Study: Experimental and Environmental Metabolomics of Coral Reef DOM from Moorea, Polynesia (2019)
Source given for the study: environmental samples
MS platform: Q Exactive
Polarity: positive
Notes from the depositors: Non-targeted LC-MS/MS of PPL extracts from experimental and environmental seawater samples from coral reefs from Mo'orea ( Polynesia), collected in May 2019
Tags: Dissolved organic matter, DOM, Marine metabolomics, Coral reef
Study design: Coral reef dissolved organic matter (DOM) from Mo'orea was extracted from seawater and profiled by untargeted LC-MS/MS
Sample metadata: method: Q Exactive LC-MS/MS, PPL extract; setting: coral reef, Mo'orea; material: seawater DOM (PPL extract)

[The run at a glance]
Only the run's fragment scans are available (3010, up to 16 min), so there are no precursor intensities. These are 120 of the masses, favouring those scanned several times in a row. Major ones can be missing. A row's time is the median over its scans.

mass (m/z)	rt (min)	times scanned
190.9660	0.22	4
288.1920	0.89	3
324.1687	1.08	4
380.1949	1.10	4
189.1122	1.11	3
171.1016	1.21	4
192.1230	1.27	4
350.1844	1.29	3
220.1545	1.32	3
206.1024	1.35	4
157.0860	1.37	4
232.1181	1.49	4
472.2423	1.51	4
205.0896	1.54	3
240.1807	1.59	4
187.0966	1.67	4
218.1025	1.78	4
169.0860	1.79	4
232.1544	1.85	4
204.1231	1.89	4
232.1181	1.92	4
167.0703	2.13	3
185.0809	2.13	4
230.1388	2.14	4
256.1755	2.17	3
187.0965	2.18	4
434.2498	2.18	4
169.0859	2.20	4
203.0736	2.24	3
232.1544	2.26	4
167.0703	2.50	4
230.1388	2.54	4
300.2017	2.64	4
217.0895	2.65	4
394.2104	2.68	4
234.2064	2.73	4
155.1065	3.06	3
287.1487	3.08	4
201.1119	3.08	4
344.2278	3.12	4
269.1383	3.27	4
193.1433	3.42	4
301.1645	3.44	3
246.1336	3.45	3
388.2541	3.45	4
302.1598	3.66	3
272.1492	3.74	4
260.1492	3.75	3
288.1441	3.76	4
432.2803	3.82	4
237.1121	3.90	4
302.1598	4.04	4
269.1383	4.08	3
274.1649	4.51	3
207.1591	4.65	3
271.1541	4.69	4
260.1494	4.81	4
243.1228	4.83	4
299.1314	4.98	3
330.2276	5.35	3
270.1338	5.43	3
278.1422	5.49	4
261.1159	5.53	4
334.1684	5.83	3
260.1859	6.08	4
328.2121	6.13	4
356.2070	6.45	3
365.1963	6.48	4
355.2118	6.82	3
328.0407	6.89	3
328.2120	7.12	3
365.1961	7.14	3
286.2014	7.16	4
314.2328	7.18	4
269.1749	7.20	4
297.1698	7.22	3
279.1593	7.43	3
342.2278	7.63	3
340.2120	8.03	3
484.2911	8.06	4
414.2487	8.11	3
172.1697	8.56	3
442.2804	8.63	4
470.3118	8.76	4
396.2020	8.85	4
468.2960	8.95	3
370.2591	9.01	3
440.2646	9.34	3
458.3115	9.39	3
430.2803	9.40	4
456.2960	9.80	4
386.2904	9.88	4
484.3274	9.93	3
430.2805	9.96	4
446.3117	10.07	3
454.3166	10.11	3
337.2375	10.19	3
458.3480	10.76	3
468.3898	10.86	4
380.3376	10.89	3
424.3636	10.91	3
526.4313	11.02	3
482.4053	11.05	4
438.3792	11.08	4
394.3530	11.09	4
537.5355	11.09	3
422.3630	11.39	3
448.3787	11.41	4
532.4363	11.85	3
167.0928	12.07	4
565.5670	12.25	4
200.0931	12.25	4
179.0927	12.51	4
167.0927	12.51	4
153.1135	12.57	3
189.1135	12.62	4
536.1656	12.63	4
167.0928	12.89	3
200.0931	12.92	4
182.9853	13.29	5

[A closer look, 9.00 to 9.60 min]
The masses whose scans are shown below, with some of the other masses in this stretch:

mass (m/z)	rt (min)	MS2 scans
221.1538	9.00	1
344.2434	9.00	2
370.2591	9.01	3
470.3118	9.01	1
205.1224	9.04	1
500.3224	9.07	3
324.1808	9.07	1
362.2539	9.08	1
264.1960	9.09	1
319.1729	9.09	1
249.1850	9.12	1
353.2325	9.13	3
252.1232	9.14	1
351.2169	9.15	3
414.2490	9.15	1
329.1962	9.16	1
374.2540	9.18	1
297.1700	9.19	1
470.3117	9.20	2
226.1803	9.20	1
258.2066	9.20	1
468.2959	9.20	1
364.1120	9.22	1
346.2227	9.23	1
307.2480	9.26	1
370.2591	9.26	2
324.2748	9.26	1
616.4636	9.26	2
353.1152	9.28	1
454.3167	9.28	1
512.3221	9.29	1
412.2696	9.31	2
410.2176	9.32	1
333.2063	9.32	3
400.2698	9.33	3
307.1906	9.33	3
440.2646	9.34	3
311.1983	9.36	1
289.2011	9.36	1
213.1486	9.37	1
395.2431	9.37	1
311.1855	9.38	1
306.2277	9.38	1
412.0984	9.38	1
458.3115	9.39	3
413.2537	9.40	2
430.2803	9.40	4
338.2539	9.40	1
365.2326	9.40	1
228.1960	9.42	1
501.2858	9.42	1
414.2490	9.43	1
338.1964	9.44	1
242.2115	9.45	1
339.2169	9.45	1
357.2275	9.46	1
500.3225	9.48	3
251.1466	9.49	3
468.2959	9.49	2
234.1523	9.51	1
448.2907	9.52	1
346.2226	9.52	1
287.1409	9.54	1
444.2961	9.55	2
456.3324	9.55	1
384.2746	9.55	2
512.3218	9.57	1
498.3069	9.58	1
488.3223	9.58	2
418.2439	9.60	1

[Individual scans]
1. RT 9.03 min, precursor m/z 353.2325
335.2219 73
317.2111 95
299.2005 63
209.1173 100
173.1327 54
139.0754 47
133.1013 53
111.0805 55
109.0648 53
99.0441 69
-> The ion is C20H33O5+.
Annotated peaks: 99.0441 C5H7O2+ | 109.0648 C7H9O+ | 111.0805 C7H11O+ | 139.0754 C8H11O2+ | 173.1327 C13H17+ | 209.1173 C12H17O3+ | 299.2005 C20H27O2+ loss of 3 H2O | 317.2111 C20H29O3+ loss of 2 H2O | 335.2219 C20H31O4+ loss of H2O

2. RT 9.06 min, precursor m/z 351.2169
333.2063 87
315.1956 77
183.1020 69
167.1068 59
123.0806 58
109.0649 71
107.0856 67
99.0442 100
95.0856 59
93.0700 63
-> The ion is C20H31O5+.
Annotated peaks: 93.0700 C7H9+ | 95.0856 C7H11+ | 99.0442 C5H7O2+ | 107.0856 C8H11+ | 109.0649 C7H9O+ | 183.1020 C10H15O3+ | 315.1956 C20H27O3+ loss of 2 H2O | 333.2063 C20H29O4+ loss of H2O

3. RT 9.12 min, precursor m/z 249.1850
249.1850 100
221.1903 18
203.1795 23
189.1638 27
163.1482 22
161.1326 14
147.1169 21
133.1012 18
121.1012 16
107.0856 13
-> The ion is C16H25O2+.
Annotated peaks: 107.0856 C8H11+ | 147.1169 C11H15+ | 161.1326 C12H17+ loss of C4H8O2 | 163.1482 C12H19+ loss of C4H6O2 | 189.1638 C14H21+ loss of C2H4O2 | 203.1795 C15H23+ loss of CH2O2 | 221.1903 C15H25O+ loss of CO | 249.1850 C16H25O2+ (precursor)

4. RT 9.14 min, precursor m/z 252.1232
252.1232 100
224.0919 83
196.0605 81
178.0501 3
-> The ion is C13H18NO4+.
Annotated peaks: 196.0605 C9H10NO4+ loss of C4H8 | 224.0919 C11H14NO4+ loss of C2H4 | 252.1232 C13H18NO4+ (precursor)

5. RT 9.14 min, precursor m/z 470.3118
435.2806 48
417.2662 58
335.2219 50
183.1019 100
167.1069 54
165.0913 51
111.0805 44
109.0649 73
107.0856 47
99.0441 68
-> Likely formula C25H40O7 ([M+NH4]+, ion C25H44NO7+).
Annotated peaks: 99.0441 C5H7O2+ | 107.0856 C8H11+ | 109.0649 C7H9O+ | 111.0805 C7H11O+ | 183.1019 C10H15O3+ | 335.2219 C20H31O4+

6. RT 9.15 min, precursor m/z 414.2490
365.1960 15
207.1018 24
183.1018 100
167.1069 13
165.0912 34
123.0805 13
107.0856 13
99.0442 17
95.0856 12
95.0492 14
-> Likely formula C21H32O7 ([M+NH4]+, ion C21H36NO7+).
Annotated peaks: 95.0492 C6H7O+ | 95.0856 C7H11+ | 99.0442 C5H7O2+ | 107.0856 C8H11+ | 183.1018 C10H15O3+ | 207.1018 C12H15O3+ | 365.1960 C20H29O6+

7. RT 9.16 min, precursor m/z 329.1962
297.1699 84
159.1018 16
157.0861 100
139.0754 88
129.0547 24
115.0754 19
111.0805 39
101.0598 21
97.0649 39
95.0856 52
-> The ion is C17H29O6+.
Annotated peaks: 95.0856 C7H11+ | 97.0649 C6H9O+ | 101.0598 C5H9O2+ | 111.0805 C7H11O+ | 115.0754 C6H11O2+ | 129.0547 C6H9O3+ | 139.0754 C8H11O2+ | 157.0861 C8H13O3+ | 159.1018 C8H15O3+ | 297.1699 C16H25O5+ loss of CH4O

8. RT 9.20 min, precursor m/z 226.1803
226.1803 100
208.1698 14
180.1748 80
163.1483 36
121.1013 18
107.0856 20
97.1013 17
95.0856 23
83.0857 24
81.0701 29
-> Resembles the [M+H-H2O]+ spectrum of Brassylic acid (O=C(O)CCCCCCCCCCCC(=O)O, m/z 227.1642); the precursor differs by +HN -O. 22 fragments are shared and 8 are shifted. Ion formula C13H24NO2+. Likely change: O replaced by NH (such as acid to amide). Treat the relationship as a lead only.
Annotated peaks: 81.0701 C6H9+ | 83.0857 C6H11+ | 95.0856 C7H11+ | 97.1013 C7H13+ | 107.0856 C8H11+ | 163.1483 C12H19+ loss of CH5NO2 | 180.1748 C12H22N+ loss of CH2O2 | 208.1698 C13H22NO+ loss of H2O | 226.1803 C13H24NO2+ (precursor)

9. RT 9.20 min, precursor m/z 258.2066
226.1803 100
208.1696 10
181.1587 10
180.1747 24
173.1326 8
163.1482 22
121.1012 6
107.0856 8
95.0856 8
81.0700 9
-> The ion is C14H28NO3+.
Annotated peaks: 81.0700 C6H9+ | 95.0856 C7H11+ | 107.0856 C8H11+ | 163.1482 C12H19+ | 173.1326 C13H17+ | 180.1747 C12H22N+ loss of C2H6O3 | 181.1587 C12H21O+ loss of C2H7NO2 | 208.1696 C13H22NO+ | 226.1803 C13H24NO2+ loss of CH4O

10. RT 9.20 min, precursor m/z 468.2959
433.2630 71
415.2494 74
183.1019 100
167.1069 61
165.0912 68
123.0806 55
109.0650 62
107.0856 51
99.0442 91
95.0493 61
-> Likely formula C25H38O7 ([M+NH4]+, ion C25H42NO7+).
Annotated peaks: 95.0493 C6H7O+ | 99.0442 C5H7O2+ | 107.0856 C8H11+ | 109.0650 C7H9O+ | 183.1019 C10H15O3+ | 415.2494 C25H35O5+ loss of 2 H2O + NH3

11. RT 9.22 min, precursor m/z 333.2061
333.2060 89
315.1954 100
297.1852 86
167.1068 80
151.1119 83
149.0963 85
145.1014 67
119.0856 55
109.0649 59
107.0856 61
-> The ion is C20H29O4+.
Annotated peaks: 107.0856 C8H11+ | 109.0649 C7H9O+ | 119.0856 C9H11+ | 145.1014 C11H13+ | 151.1119 C10H15O+ | 297.1852 C20H25O2+ loss of 2 H2O | 315.1954 C20H27O3+ loss of H2O | 333.2060 C20H29O4+ (precursor)

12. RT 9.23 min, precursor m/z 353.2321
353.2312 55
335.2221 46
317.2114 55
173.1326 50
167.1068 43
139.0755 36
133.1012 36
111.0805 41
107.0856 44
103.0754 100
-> The ion is C20H33O5+.
Annotated peaks: 103.0754 C5H11O2+ | 107.0856 C8H11+ | 111.0805 C7H11O+ | 139.0755 C8H11O2+ | 173.1326 C13H17+ | 317.2114 C20H29O3+ loss of 2 H2O | 335.2221 C20H31O4+ loss of H2O | 353.2312 C20H33O5+ (precursor)

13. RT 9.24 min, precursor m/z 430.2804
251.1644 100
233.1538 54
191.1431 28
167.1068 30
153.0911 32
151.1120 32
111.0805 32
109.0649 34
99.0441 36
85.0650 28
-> Likely formula C22H36O7 ([M+NH4]+, ion C22H40NO7+).
Annotated peaks: 85.0650 C5H9O+ | 99.0441 C5H7O2+ | 109.0649 C7H9O+ | 111.0805 C7H11O+ | 151.1120 C10H15O+ | 153.0911 C9H13O2+ | 191.1431 C13H19O+ | 233.1538 C15H21O2+ | 251.1644 C15H23O3+

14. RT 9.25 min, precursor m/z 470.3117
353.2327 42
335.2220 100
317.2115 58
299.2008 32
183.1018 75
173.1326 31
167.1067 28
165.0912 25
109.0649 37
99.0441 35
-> Likely formula C25H40O7 ([M+NH4]+, ion C25H44NO7+).
Annotated peaks: 99.0441 C5H7O2+ | 109.0649 C7H9O+ | 173.1326 C13H17+ | 183.1018 C10H15O3+ | 335.2220 C20H31O4+ | 353.2327 C20H33O5+

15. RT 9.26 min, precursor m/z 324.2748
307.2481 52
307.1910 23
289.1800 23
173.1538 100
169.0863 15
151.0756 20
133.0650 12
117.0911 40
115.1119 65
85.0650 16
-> Likely formula C16H34O5 ([M+NH4]+, ion C16H38NO5+).
Annotated peaks: 85.0650 C5H9O+ | 115.1119 C7H15O+ | 117.0911 C6H13O2+ | 173.1538 C10H21O2+ | 307.2481 C16H35O5+ loss of NH3
Possible structures for C16H34O5 [M+NH4]+ (probability): CCCCOCC(C)OCC(C)OCC(C)OCC(C)O, p=0.09 | 3-[3-[3-(3-butoxypropoxy)propoxy]propoxy]propan-1-ol, CCCCOCCCOCCCOCCCOCCCO, p=0.04 | other, p=0.87

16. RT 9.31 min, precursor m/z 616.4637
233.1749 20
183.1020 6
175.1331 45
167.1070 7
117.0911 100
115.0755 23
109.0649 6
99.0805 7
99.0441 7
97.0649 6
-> Tentatively PPG (10), CC(O)COC(C)COC(C)COC(C)COC(C)COC(C)COC(C)COC(C)COC(C)COC(C)CO (C30H62O11, [M+NH4]+).
Annotated peaks: 97.0649 C6H9O+ | 99.0441 C5H7O2+ | 99.0805 C6H11O+ | 109.0649 C7H9O+ | 115.0755 C6H11O2+ | 117.0911 C6H13O2+ | 175.1331 C9H19O3+ | 183.1020 C10H15O3+ | 233.1749 C12H25O4+
Possible structures for C30H62O11 [M+NH4]+ (probability): PPG (10), CC(O)COC(C)COC(C)COC(C)COC(C)COC(C)COC(C)COC(C)COC(C)COC(C)CO, p=0.66 | CC(O)COC(C)COC(C)COC(C)COC(C)COCC(C)OCC(C)OCC(C)OCC(C)OCC(C)O, p=0.07 | other, p=0.27

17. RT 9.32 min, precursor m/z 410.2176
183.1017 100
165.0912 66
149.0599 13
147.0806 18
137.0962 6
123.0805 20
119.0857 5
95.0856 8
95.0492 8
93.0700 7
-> Likely formula C21H28O7 ([M+NH4]+, ion C21H32NO7+).
Annotated peaks: 93.0700 C7H9+ | 95.0492 C6H7O+ | 95.0856 C7H11+ | 119.0857 C9H11+ | 137.0962 C9H13O+ | 147.0806 C10H11O+ | 149.0599 C9H9O2+ | 183.1017 C10H15O3+

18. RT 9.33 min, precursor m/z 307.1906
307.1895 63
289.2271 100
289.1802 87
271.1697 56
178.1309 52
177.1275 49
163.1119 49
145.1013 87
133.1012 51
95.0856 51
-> The ion is C18H27O4+.
Annotated peaks: 95.0856 C7H11+ | 145.1013 C11H13+ | 163.1119 C11H15O+ | 177.1275 C12H17O+ | 271.1697 C18H23O2+ loss of 2 H2O | 289.1802 C18H25O3+ loss of H2O | 307.1895 C18H27O4+ (precursor)

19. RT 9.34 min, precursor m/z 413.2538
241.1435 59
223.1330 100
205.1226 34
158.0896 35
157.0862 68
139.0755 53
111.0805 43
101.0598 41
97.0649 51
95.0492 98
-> Elutes with scan 13, and the two masses fit one molecule, C22H36O7, as [M+NH4]+ there and [M+H]+ here. So this ion is probably C22H37O7+.
Annotated peaks: 95.0492 C6H7O+ | 97.0649 C6H9O+ | 101.0598 C5H9O2+ | 111.0805 C7H11O+ | 139.0755 C8H11O2+ | 157.0862 C8H13O3+ | 205.1226 C13H17O2+ | 223.1330 C13H19O3+ | 241.1435 C13H21O4+

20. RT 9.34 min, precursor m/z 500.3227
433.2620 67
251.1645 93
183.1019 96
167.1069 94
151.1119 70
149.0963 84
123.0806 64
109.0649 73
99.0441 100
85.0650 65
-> Likely formula C26H42O8 ([M+NH4]+, ion C26H46NO8+).
Annotated peaks: 85.0650 C5H9O+ | 99.0441 C5H7O2+ | 109.0649 C7H9O+ | 151.1119 C10H15O+ | 183.1019 C10H15O3+ | 251.1645 C15H23O3+

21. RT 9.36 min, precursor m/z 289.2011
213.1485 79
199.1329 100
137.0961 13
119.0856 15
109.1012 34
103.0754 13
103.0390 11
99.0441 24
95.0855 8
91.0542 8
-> Likely formula C15H28O5 ([M+H]+, ion C15H29O5+).
Annotated peaks: 91.0542 C7H7+ | 95.0855 C7H11+ | 99.0441 C5H7O2+ | 103.0390 C4H7O3+ | 103.0754 C5H11O2+ | 109.1012 C8H13+ | 119.0856 C9H11+ | 137.0961 C9H13O+ | 199.1329 C11H19O3+ loss of C4H10O2 | 213.1485 C12H21O3+ loss of C3H8O2

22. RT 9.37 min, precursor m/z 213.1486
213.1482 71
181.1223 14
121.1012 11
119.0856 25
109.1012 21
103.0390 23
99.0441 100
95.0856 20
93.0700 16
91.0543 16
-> The ion is C12H21O3+.
Annotated peaks: 91.0543 C7H7+ | 93.0700 C7H9+ | 95.0856 C7H11+ | 99.0441 C5H7O2+ | 103.0390 C4H7O3+ | 109.1012 C8H13+ | 119.0856 C9H11+ | 181.1223 C11H17O2+ loss of CH4O | 213.1482 C12H21O3+ (precursor)

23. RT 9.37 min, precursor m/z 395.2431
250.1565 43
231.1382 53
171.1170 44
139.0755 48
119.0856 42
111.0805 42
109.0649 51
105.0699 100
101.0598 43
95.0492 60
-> Elutes with scan 13, and the two masses fit one molecule, C22H36O7, as [M+NH4]+ there and [M+H-H2O]+ here. The ion is then C22H35O6+.
Annotated peaks: 95.0492 C6H7O+ | 101.0598 C5H9O2+ | 105.0699 C8H9+ | 109.0649 C7H9O+ | 111.0805 C7H11O+ | 119.0856 C9H11+ | 139.0755 C8H11O2+ | 171.1170 C13H15+ | 231.1382 C15H19O2+ | 250.1565 C15H22O3+•

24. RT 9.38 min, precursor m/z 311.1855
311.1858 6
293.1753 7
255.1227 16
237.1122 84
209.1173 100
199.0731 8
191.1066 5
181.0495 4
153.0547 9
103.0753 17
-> Best ion formula, uncertain: C17H27O5+.
Annotated peaks: 103.0753 C5H11O2+ | 153.0547 C8H9O3+ | 181.0495 C9H9O4+ | 191.1066 C12H15O2+ | 209.1173 C12H17O3+ | 237.1122 C13H17O4+ loss of C4H10O | 255.1227 C13H19O5+ loss of C4H8 | 293.1753 C17H25O4+ loss of H2O | 311.1858 C17H27O5+ (precursor)

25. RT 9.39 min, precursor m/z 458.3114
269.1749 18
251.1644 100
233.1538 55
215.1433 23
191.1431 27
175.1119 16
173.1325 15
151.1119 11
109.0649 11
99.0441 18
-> Likely formula C24H40O7 ([M+NH4]+, ion C24H44NO7+).
Annotated peaks: 99.0441 C5H7O2+ | 109.0649 C7H9O+ | 151.1119 C10H15O+ | 173.1325 C13H17+ | 175.1119 C12H15O+ | 191.1431 C13H19O+ | 215.1433 C15H19O+ | 233.1538 C15H21O2+ | 251.1644 C15H23O3+ | 269.1749 C15H25O4+

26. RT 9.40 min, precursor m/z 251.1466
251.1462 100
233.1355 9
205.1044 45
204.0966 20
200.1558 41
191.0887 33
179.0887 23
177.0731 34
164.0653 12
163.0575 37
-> Best ion formula, uncertain: C15H23OS+.
Annotated peaks: 163.0575 C10H11S+ loss of C5H12O | 164.0653 C10H12S+• | 177.0731 C11H13S+ loss of C4H10O | 179.0887 C11H15S+ loss of C4H8O | 191.0887 C12H15S+ loss of C3H8O | 200.1558 C15H20+• | 204.0966 C13H16S+• | 205.1044 C13H17S+ loss of C2H6O | 233.1355 C15H21S+ loss of H2O | 251.1462 C15H23OS+ (precursor)

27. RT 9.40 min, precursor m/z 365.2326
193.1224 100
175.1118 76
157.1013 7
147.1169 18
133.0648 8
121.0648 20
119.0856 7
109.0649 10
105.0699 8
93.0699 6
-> Likely formula C21H32O5 ([M+H]+, ion C21H33O5+).
Annotated peaks: 93.0699 C7H9+ | 105.0699 C8H9+ | 109.0649 C7H9O+ | 119.0856 C9H11+ | 121.0648 C8H9O+ | 133.0648 C9H9O+ | 147.1169 C11H15+ | 157.1013 C12H13+ | 175.1118 C12H15O+ | 193.1224 C12H17O2+
Possible structures for C21H32O5 [M+H]+ (probability): Pteridic acid A, CCC1C=CC2(OC1C)OC(C(C)C=CC=CC(=O)O)C(C)C(O)C2C, p=0.10 | CC1CC2CC3(C)OC3C3(C)OOC(C)(C)C3=CCC3(C)CCC1(O2)O3, p=0.04 | other, p=0.86

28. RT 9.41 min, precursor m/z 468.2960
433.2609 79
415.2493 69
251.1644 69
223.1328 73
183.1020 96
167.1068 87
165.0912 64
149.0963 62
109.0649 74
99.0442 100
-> Likely formula C25H38O7 ([M+NH4]+, ion C25H42NO7+).
Annotated peaks: 99.0442 C5H7O2+ | 109.0649 C7H9O+ | 183.1020 C10H15O3+ | 223.1328 C13H19O3+ | 251.1644 C15H23O3+ | 415.2493 C25H35O5+ loss of 2 H2O + NH3

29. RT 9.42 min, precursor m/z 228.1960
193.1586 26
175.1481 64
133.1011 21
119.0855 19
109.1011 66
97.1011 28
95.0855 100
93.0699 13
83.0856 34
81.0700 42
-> The ion is C13H26NO2+.
Annotated peaks: 81.0700 C6H9+ | 83.0856 C6H11+ | 93.0699 C7H9+ | 95.0855 C7H11+ | 97.1011 C7H13+ | 109.1011 C8H13+ | 119.0855 C9H11+ | 175.1481 C13H19+ loss of 2 H2O + NH3 | 193.1586 C13H21O+ loss of H2O + NH3

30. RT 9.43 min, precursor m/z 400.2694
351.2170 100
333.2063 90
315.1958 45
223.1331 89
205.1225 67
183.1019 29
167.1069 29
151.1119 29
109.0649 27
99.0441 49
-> The ion is C21H38NO6+.
Annotated peaks: 99.0441 C5H7O2+ | 109.0649 C7H9O+ | 151.1119 C10H15O+ | 183.1019 C10H15O3+ | 205.1225 C13H17O2+ | 223.1331 C13H19O3+ | 315.1958 C20H27O3+ | 333.2063 C20H29O4+ | 351.2170 C20H31O5+

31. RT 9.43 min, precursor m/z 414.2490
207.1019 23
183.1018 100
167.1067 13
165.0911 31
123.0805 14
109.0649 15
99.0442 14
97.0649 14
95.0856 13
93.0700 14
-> Likely formula C21H32O7 ([M+NH4]+, ion C21H36NO7+).
Annotated peaks: 93.0700 C7H9+ | 95.0856 C7H11+ | 97.0649 C6H9O+ | 99.0442 C5H7O2+ | 109.0649 C7H9O+ | 183.1018 C10H15O3+ | 207.1019 C12H15O3+

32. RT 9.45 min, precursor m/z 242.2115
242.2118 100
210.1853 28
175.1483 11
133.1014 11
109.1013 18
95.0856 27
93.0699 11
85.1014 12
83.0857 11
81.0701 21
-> The ion is C14H28NO2+.
Annotated peaks: 81.0701 C6H9+ | 83.0857 C6H11+ | 85.1014 C6H13+ | 93.0699 C7H9+ | 95.0856 C7H11+ | 109.1013 C8H13+ | 175.1483 C13H19+ | 210.1853 C13H24NO+ loss of CH4O | 242.2118 C14H28NO2+ (precursor)

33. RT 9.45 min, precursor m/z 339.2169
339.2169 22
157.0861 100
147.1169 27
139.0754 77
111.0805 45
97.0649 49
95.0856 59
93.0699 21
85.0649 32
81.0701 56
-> The ion is C19H31O5+.
Annotated peaks: 81.0701 C6H9+ | 85.0649 C5H9O+ | 93.0699 C7H9+ | 95.0856 C7H11+ | 97.0649 C6H9O+ | 111.0805 C7H11O+ | 139.0754 C8H11O2+ | 147.1169 C11H15+ | 157.0861 C8H13O3+ | 339.2169 C19H31O5+ (precursor)

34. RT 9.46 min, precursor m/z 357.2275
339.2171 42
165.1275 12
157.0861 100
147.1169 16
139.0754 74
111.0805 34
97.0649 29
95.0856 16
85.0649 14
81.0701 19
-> Likely formula C19H32O6 ([M+H]+, ion C19H33O6+).
Annotated peaks: 81.0701 C6H9+ | 85.0649 C5H9O+ | 95.0856 C7H11+ | 97.0649 C6H9O+ | 111.0805 C7H11O+ | 139.0754 C8H11O2+ | 147.1169 C11H15+ | 157.0861 C8H13O3+ | 165.1275 C11H17O+ | 339.2171 C19H31O5+ loss of H2O

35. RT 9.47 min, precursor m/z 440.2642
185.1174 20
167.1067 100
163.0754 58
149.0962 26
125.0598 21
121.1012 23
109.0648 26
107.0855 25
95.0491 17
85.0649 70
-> Likely formula C23H34O7 ([M+NH4]+, ion C23H38NO7+).
Annotated peaks: 85.0649 C5H9O+ | 95.0491 C6H7O+ | 107.0855 C8H11+ | 109.0648 C7H9O+ | 163.0754 C10H11O2+ | 185.1174 C10H17O3+

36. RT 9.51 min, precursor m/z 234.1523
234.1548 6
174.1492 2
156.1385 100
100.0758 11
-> Best ion formula, uncertain: C11H24NO2S+.
Annotated peaks: 100.0758 C5H10NO+ | 156.1385 C9H18NO+ loss of C2H6OS | 234.1548 C11H24NO2S+ (precursor)

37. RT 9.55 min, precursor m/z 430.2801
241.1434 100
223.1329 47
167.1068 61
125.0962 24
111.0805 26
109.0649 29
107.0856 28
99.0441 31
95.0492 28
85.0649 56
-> The ion is C22H40NO7+.
Annotated peaks: 85.0649 C5H9O+ | 95.0492 C6H7O+ | 99.0441 C5H7O2+ | 107.0856 C8H11+ | 109.0649 C7H9O+ | 111.0805 C7H11O+ | 125.0962 C8H13O+ | 223.1329 C13H19O3+ | 241.1434 C13H21O4+

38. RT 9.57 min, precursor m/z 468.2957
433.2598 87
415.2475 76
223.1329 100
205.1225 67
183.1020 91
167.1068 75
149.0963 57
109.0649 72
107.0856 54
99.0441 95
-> Likely formula C25H38O7 ([M+NH4]+, ion C25H42NO7+).
Annotated peaks: 99.0441 C5H7O2+ | 107.0856 C8H11+ | 109.0649 C7H9O+ | 183.1020 C10H15O3+ | 205.1225 C13H17O2+ | 223.1329 C13H19O3+ | 415.2475 C25H35O5+ loss of 2 H2O + NH3 | 433.2598 C25H37O6+ loss of H2O + NH3

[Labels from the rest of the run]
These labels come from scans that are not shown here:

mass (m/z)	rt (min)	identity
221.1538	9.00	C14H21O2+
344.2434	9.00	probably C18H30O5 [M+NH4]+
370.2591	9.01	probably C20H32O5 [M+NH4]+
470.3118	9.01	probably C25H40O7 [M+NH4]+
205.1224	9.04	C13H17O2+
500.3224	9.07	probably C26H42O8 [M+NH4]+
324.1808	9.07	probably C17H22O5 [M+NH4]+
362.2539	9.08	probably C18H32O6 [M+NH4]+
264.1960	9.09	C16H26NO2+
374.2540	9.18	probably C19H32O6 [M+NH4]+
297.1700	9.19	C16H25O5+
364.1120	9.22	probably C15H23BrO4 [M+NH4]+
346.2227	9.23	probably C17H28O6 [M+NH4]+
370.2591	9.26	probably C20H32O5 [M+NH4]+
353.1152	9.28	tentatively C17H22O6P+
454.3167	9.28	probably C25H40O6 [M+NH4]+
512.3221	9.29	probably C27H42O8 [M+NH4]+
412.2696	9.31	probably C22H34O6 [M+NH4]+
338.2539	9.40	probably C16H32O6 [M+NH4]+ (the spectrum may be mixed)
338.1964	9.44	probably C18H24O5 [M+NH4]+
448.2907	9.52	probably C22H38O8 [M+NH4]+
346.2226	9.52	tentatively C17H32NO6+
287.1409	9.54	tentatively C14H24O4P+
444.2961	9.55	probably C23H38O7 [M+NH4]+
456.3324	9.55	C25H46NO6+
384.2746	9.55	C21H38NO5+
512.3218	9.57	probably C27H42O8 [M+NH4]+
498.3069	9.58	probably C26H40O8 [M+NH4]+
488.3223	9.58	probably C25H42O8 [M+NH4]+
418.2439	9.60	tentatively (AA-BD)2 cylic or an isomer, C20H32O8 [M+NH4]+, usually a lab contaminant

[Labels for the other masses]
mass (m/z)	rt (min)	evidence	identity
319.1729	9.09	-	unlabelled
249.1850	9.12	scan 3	C16H25O2+
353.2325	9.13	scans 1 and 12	C20H33O5+
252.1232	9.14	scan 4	C13H18NO4+
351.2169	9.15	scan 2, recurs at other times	C20H31O5+ (perhaps background, or a peak's tail)
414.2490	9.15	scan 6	probably C21H32O7 [M+NH4]+
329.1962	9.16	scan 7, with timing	probably [M+H]+ of the molecule that gives 346.2227 (C17H28O6)
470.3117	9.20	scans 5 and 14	probably C25H40O7 [M+NH4]+
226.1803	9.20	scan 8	C13H24NO2+
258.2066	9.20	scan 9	C14H28NO3+
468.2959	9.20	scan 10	probably C25H38O7 [M+NH4]+
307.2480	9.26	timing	probably [M+H]+ of the molecule that gives 324.2748 (C16H34O5)
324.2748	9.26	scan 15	probably C16H34O5 [M+NH4]+
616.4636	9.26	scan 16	tentatively PPG (10), C30H62O11 [M+NH4]+, usually a lab contaminant
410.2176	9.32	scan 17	probably C21H28O7 [M+NH4]+
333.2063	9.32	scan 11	C20H29O4+
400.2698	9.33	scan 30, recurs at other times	C21H38NO6+ (perhaps background, or a peak's tail)
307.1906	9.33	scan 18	C18H27O4+
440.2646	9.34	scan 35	probably C23H34O7 [M+NH4]+
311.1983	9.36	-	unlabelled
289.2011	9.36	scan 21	probably C15H28O5 [M+H]+
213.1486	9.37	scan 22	C12H21O3+
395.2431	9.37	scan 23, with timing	probably [M+H]+ of the molecule that gives 412.2696 (C22H34O6)
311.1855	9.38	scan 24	tentatively C17H27O5+
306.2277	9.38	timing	probably [M+NH4]+ of the molecule that gives 289.2011 (C15H28O5)
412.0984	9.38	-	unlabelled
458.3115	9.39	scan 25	probably C24H40O7 [M+NH4]+
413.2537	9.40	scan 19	probably C22H36O7 [M+H]+
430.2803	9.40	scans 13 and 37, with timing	probably [M+NH4]+ of the molecule that gives 413.2537 (C22H36O7)
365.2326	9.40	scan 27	probably C21H32O5 [M+H]+
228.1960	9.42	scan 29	C13H26NO2+
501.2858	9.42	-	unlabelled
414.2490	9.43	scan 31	probably C21H32O7 [M+NH4]+
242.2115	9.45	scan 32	C14H28NO2+
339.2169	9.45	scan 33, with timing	probably [M+H-H2O]+ of the molecule that gives 357.2275 (C19H32O6)
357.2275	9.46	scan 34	probably C19H32O6 [M+H]+
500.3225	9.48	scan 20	probably C26H42O8 [M+NH4]+
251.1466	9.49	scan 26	tentatively C15H23OS+
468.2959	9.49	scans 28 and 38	probably C25H38O7 [M+NH4]+
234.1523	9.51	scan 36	tentatively C11H24NO2S+

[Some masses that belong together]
- At 9.23 min, 2 masses probably come from one molecule, C17H28O6: 346.2227 [M+NH4]+ and 329.1962 [M+H]+.
- At 9.26 min, 2 masses probably come from one molecule, C16H34O5: 324.2748 [M+NH4]+ and 307.2480 [M+H]+.
- At 9.31 min, 2 masses probably come from one molecule, C22H34O6: 412.2696 [M+NH4]+ and 395.2431 [M+H]+.
- At 9.36 min, 2 masses probably come from one molecule, C15H28O5: 289.2011 [M+H]+ and 306.2277 [M+NH4]+.
- At 9.40 min, 2 masses probably come from one molecule, C22H36O7: 413.2537 [M+H]+ and 430.2803 [M+NH4]+.
- At 9.46 min, 2 masses probably come from one molecule, C19H32O6: 357.2275 [M+H]+ and 339.2169 [M+H-H2O]+.